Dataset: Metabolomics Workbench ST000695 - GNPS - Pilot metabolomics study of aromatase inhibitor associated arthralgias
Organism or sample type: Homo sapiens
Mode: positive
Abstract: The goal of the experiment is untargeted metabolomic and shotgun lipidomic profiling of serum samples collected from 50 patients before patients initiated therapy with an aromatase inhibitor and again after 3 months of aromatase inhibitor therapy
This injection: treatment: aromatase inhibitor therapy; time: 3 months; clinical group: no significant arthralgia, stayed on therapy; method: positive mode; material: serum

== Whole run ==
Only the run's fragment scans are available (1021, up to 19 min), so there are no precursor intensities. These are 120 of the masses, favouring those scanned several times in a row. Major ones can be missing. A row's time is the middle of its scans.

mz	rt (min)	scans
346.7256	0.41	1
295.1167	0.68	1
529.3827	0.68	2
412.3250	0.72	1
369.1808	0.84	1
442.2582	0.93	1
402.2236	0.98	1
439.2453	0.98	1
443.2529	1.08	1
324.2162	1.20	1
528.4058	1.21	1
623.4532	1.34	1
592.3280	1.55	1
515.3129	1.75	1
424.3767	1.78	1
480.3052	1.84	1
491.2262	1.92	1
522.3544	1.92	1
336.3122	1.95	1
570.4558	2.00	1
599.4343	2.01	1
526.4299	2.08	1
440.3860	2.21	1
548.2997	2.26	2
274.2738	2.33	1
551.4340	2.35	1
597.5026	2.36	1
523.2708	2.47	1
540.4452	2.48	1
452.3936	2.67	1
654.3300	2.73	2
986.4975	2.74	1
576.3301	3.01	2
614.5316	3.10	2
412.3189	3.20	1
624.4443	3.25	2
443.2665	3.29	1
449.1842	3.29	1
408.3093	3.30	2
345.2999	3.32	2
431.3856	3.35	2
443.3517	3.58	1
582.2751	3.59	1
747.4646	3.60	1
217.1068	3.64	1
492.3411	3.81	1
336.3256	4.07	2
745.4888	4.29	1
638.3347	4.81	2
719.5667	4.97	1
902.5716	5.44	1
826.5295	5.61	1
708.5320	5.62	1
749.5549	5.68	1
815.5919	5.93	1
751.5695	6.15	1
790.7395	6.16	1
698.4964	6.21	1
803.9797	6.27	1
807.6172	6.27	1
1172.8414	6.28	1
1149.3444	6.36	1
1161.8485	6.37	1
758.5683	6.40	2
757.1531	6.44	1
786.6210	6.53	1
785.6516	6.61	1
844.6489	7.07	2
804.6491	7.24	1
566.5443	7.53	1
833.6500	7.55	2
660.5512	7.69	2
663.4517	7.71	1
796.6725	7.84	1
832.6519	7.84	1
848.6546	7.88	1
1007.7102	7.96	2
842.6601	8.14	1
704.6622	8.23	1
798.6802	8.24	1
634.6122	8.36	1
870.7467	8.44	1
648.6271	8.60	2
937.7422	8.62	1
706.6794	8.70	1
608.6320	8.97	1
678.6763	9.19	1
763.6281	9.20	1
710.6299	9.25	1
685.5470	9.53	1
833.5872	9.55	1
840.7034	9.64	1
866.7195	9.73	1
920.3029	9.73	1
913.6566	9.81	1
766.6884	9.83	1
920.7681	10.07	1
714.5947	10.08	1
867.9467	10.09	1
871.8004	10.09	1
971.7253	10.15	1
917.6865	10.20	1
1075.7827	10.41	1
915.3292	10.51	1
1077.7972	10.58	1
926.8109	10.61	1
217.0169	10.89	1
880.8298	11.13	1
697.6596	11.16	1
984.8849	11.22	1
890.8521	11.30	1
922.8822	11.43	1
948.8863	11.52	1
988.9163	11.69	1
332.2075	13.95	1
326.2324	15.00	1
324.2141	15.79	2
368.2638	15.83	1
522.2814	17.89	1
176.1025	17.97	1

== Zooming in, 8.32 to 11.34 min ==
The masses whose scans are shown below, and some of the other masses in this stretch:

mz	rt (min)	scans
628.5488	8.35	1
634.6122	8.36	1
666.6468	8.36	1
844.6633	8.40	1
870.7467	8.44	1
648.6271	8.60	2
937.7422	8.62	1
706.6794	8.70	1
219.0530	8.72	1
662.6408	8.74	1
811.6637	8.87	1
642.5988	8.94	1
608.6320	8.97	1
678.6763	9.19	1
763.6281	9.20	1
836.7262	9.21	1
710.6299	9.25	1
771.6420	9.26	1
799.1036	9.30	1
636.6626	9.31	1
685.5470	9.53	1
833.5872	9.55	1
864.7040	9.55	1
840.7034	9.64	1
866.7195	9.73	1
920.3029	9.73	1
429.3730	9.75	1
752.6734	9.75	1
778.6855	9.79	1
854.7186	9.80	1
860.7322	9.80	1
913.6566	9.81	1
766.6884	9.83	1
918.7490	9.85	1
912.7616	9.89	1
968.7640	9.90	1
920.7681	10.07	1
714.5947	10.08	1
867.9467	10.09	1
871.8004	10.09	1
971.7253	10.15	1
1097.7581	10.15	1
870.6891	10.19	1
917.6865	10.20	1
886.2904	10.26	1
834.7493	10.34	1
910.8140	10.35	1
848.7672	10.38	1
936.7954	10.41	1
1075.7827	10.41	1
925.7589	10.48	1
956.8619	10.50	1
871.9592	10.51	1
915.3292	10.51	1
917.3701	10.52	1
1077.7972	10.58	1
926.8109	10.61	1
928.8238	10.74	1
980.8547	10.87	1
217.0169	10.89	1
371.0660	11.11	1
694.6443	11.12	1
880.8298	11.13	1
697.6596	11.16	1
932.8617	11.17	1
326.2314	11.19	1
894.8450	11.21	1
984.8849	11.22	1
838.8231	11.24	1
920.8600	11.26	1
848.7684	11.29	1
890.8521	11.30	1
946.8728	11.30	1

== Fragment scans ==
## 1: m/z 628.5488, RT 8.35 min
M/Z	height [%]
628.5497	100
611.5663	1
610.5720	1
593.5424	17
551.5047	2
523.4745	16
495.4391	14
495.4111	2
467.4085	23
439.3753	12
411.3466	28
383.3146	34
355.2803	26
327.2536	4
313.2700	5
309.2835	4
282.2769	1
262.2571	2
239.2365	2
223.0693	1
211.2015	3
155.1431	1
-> The ion is C37H74NO6+. Likely class: Glycerolipids.

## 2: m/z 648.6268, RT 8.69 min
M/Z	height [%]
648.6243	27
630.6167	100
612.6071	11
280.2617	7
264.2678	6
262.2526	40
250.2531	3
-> The ion is C42H82NO3+. Likely class: Sphingolipids.

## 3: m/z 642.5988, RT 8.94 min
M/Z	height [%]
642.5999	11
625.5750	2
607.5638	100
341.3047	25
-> Ion formula probably C39H80NO5+.

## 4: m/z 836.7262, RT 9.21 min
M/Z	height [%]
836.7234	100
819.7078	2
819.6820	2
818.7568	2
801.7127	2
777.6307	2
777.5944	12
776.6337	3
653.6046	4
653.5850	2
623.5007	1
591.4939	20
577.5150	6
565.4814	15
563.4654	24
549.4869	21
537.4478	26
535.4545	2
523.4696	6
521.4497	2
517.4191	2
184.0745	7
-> Level 4: C51H98NO7+.

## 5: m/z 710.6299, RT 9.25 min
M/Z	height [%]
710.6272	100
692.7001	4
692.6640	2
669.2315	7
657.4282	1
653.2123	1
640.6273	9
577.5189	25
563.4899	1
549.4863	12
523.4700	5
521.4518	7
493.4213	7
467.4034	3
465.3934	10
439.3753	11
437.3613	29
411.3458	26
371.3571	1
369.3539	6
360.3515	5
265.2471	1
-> The ion is C43H84NO6+. Likely class: Glycerolipids.

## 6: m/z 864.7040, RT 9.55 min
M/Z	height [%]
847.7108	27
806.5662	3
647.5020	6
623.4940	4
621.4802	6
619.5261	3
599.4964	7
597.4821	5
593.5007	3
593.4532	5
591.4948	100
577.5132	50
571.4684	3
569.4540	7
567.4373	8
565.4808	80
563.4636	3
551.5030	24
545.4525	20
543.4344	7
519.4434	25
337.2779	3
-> The ion is C55H94NO6+. Likely class: Glycerolipids.

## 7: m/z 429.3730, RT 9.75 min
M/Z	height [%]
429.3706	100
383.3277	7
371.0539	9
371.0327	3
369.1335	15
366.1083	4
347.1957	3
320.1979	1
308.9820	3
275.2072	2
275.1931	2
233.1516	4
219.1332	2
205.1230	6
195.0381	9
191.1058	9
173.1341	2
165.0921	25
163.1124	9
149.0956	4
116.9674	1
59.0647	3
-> Ion formula probably C29H49O2+.

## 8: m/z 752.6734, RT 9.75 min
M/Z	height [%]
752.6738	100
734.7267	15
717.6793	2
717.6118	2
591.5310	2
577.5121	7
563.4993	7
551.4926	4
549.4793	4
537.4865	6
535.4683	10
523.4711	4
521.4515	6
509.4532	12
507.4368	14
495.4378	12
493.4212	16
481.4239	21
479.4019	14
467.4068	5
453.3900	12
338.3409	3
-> The ion is C46H90NO6+. Likely class: Glycerolipids.

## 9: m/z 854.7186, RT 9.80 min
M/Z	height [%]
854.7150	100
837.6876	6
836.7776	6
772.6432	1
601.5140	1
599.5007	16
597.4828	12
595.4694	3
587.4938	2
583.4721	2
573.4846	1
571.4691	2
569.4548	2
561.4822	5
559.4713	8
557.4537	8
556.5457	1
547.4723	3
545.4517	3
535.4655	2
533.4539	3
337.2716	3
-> The ion is best explained as C54H96NO6+.

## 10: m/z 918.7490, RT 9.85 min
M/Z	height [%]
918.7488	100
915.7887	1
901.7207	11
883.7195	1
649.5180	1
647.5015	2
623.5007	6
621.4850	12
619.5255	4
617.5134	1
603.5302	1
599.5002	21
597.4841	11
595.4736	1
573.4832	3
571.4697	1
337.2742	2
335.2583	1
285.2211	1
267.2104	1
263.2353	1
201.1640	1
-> The ion is C59H100NO6+. Likely class: Glycerolipids.

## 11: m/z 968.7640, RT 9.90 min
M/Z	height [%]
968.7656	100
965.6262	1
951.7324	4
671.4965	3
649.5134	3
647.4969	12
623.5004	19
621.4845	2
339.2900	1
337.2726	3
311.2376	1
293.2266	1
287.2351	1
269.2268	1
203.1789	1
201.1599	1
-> The ion is C63H102NO6+. Likely class: Glycerolipids.

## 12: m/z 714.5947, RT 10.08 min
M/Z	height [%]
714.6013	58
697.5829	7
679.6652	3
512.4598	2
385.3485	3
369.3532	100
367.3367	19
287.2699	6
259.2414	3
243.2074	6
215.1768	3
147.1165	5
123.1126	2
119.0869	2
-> Formula candidates: C40H80N3O7+ 0.13.

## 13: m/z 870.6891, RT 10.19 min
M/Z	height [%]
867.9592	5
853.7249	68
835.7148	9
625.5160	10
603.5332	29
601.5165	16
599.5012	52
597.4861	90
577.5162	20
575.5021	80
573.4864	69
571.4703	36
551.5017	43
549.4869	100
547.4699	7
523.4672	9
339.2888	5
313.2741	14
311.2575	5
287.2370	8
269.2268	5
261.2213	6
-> Ion formula probably C52H97KNO6+. This ion alone may not settle the call.

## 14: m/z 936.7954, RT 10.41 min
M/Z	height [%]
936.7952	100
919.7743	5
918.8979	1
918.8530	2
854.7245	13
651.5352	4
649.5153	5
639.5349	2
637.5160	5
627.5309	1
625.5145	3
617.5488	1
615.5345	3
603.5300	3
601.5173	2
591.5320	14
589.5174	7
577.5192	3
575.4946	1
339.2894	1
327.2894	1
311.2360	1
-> The ion is C60H106NO6+. Likely class: Glycerolipids.

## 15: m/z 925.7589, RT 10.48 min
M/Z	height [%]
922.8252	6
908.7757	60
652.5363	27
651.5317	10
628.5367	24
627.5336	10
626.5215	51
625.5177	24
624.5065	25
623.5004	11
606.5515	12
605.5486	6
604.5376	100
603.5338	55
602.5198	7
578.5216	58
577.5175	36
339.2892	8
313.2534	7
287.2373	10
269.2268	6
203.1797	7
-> Ion formula probably C57H106KO6+.

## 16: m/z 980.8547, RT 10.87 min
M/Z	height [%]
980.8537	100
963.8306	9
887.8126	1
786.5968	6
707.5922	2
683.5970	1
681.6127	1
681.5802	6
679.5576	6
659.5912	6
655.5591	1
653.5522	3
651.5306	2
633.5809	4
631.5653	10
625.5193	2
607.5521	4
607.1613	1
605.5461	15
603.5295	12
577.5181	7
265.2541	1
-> Formula only (level 4): ion C63H114NO6+; adduct uncertain.

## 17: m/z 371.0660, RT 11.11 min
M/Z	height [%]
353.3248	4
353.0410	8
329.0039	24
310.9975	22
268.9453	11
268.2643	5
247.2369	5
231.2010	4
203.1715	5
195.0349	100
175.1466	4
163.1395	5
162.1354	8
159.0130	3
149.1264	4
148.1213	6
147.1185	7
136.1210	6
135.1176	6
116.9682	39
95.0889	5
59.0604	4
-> Precursor loses C6H8O6 to 195.0349. Small ions: 135.1176 C10H15+.

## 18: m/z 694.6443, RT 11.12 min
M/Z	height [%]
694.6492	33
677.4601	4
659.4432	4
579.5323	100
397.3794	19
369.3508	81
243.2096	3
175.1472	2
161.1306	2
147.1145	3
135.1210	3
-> Fragments are those of a cholesteryl ester. Mass fits CE 20:2, C47H80O2, as [M+NH4]+. Double-bond position and branching are not determined.

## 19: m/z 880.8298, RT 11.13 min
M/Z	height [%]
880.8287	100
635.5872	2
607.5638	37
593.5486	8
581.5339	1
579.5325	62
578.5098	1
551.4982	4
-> Lipid: TG 52:0 (C55H106O6, [M+NH4]+).

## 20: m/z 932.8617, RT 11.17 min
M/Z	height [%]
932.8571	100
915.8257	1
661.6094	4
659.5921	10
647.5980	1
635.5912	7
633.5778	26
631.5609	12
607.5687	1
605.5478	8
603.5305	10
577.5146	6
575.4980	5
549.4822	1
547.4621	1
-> The ion is C59H114NO6+. Likely class: Glycerolipids.

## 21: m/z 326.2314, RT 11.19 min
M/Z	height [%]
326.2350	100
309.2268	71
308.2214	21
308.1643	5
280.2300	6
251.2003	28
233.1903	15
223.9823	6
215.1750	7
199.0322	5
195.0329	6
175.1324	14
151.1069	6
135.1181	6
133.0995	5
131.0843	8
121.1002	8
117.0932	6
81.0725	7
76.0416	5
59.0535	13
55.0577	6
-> Precursor loses H2O to 308.2214, C2H5NO2 to 251.2003. Ion formula probably C18H32NO4+. A better scan would help confirm this.

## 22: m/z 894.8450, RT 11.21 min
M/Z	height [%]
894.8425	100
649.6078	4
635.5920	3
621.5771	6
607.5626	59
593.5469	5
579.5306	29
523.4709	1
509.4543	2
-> Lipid: TG 53:0 (C56H108O6, [M+NH4]+).

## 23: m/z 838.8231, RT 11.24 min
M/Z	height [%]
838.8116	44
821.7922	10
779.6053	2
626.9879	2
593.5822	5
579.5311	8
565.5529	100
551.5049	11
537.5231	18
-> Ion formula probably C53H108NO5+.

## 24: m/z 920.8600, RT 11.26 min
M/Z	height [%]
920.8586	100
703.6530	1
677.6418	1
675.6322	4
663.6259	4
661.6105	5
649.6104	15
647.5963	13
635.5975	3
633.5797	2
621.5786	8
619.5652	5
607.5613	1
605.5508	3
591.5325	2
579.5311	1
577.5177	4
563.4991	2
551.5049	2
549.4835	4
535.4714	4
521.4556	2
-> triacylglycerol; TG 55:1; C58H110O6; [M+NH4]+.

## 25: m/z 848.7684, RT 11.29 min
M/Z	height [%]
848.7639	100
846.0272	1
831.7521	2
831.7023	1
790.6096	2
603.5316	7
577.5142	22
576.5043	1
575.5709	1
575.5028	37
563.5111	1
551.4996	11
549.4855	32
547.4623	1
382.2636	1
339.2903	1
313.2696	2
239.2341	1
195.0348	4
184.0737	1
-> Lipid: TG 50:2 (C53H98O6, [M+NH4]+).

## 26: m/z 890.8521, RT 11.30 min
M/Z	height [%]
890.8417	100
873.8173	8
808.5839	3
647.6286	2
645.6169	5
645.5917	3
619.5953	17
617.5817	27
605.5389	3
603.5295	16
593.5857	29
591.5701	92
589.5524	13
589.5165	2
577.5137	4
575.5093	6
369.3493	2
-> Ion formula probably C57H112NO5+.

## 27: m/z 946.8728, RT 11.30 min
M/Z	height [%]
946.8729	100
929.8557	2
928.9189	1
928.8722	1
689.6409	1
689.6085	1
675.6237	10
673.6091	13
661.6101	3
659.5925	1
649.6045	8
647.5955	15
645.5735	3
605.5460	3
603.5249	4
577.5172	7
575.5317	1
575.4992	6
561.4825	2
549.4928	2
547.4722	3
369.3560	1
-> The ion is C60H116NO6+. Likely class: Glycerolipids.

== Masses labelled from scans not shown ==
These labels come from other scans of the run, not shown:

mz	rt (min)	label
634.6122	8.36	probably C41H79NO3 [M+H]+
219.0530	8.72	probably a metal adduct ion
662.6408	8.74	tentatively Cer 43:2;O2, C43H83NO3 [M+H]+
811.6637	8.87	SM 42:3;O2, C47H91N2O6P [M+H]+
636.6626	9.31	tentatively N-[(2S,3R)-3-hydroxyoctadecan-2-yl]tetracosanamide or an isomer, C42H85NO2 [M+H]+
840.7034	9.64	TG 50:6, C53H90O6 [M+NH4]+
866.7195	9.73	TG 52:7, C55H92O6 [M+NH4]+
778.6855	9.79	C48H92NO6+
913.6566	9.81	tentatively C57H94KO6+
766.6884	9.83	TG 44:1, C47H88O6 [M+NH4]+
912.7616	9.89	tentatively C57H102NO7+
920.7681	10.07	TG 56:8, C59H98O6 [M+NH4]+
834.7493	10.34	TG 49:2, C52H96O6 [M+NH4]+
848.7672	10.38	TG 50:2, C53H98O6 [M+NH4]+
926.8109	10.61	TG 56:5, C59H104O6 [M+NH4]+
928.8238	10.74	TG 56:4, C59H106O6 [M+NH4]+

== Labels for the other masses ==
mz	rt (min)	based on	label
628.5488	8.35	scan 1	C37H74NO6+
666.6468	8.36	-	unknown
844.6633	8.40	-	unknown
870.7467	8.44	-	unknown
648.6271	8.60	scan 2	C42H82NO3+
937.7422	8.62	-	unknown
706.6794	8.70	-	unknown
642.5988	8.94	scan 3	tentatively C39H80NO5+
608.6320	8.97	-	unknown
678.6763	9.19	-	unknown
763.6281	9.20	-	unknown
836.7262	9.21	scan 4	C51H98NO7+
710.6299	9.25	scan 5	C43H84NO6+
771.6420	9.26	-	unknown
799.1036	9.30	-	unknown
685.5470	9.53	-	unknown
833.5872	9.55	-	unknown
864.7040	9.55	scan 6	C55H94NO6+
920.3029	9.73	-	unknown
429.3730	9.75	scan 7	tentatively C29H49O2+
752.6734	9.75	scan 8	C46H90NO6+
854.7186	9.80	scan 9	C54H96NO6+
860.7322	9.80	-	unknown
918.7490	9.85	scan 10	C59H100NO6+
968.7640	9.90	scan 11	C63H102NO6+
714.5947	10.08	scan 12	unknown
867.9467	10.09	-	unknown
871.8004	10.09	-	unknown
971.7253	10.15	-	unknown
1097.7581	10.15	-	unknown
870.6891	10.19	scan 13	tentatively C52H97KNO6+
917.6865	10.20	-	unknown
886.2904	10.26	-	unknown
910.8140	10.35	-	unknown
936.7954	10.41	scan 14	C60H106NO6+
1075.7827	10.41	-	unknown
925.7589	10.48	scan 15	tentatively C57H106KO6+
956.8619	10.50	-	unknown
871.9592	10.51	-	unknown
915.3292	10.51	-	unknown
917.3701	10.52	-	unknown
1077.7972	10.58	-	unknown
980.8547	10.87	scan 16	C63H114NO6+
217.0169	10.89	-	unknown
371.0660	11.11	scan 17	unknown
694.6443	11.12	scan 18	CE 20:2, C47H80O2 [M+NH4]+
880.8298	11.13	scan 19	TG 52:0, C55H106O6 [M+NH4]+
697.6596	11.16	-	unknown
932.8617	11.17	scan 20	C59H114NO6+
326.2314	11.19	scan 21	tentatively C18H32NO4+
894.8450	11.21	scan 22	TG 53:0, C56H108O6 [M+NH4]+
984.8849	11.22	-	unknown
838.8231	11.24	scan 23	tentatively C53H108NO5+
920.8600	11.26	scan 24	TG 55:1, C58H110O6 [M+NH4]+
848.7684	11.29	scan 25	TG 50:2, C53H98O6 [M+NH4]+
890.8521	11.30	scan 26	tentatively C57H112NO5+
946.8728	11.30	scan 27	C60H116NO6+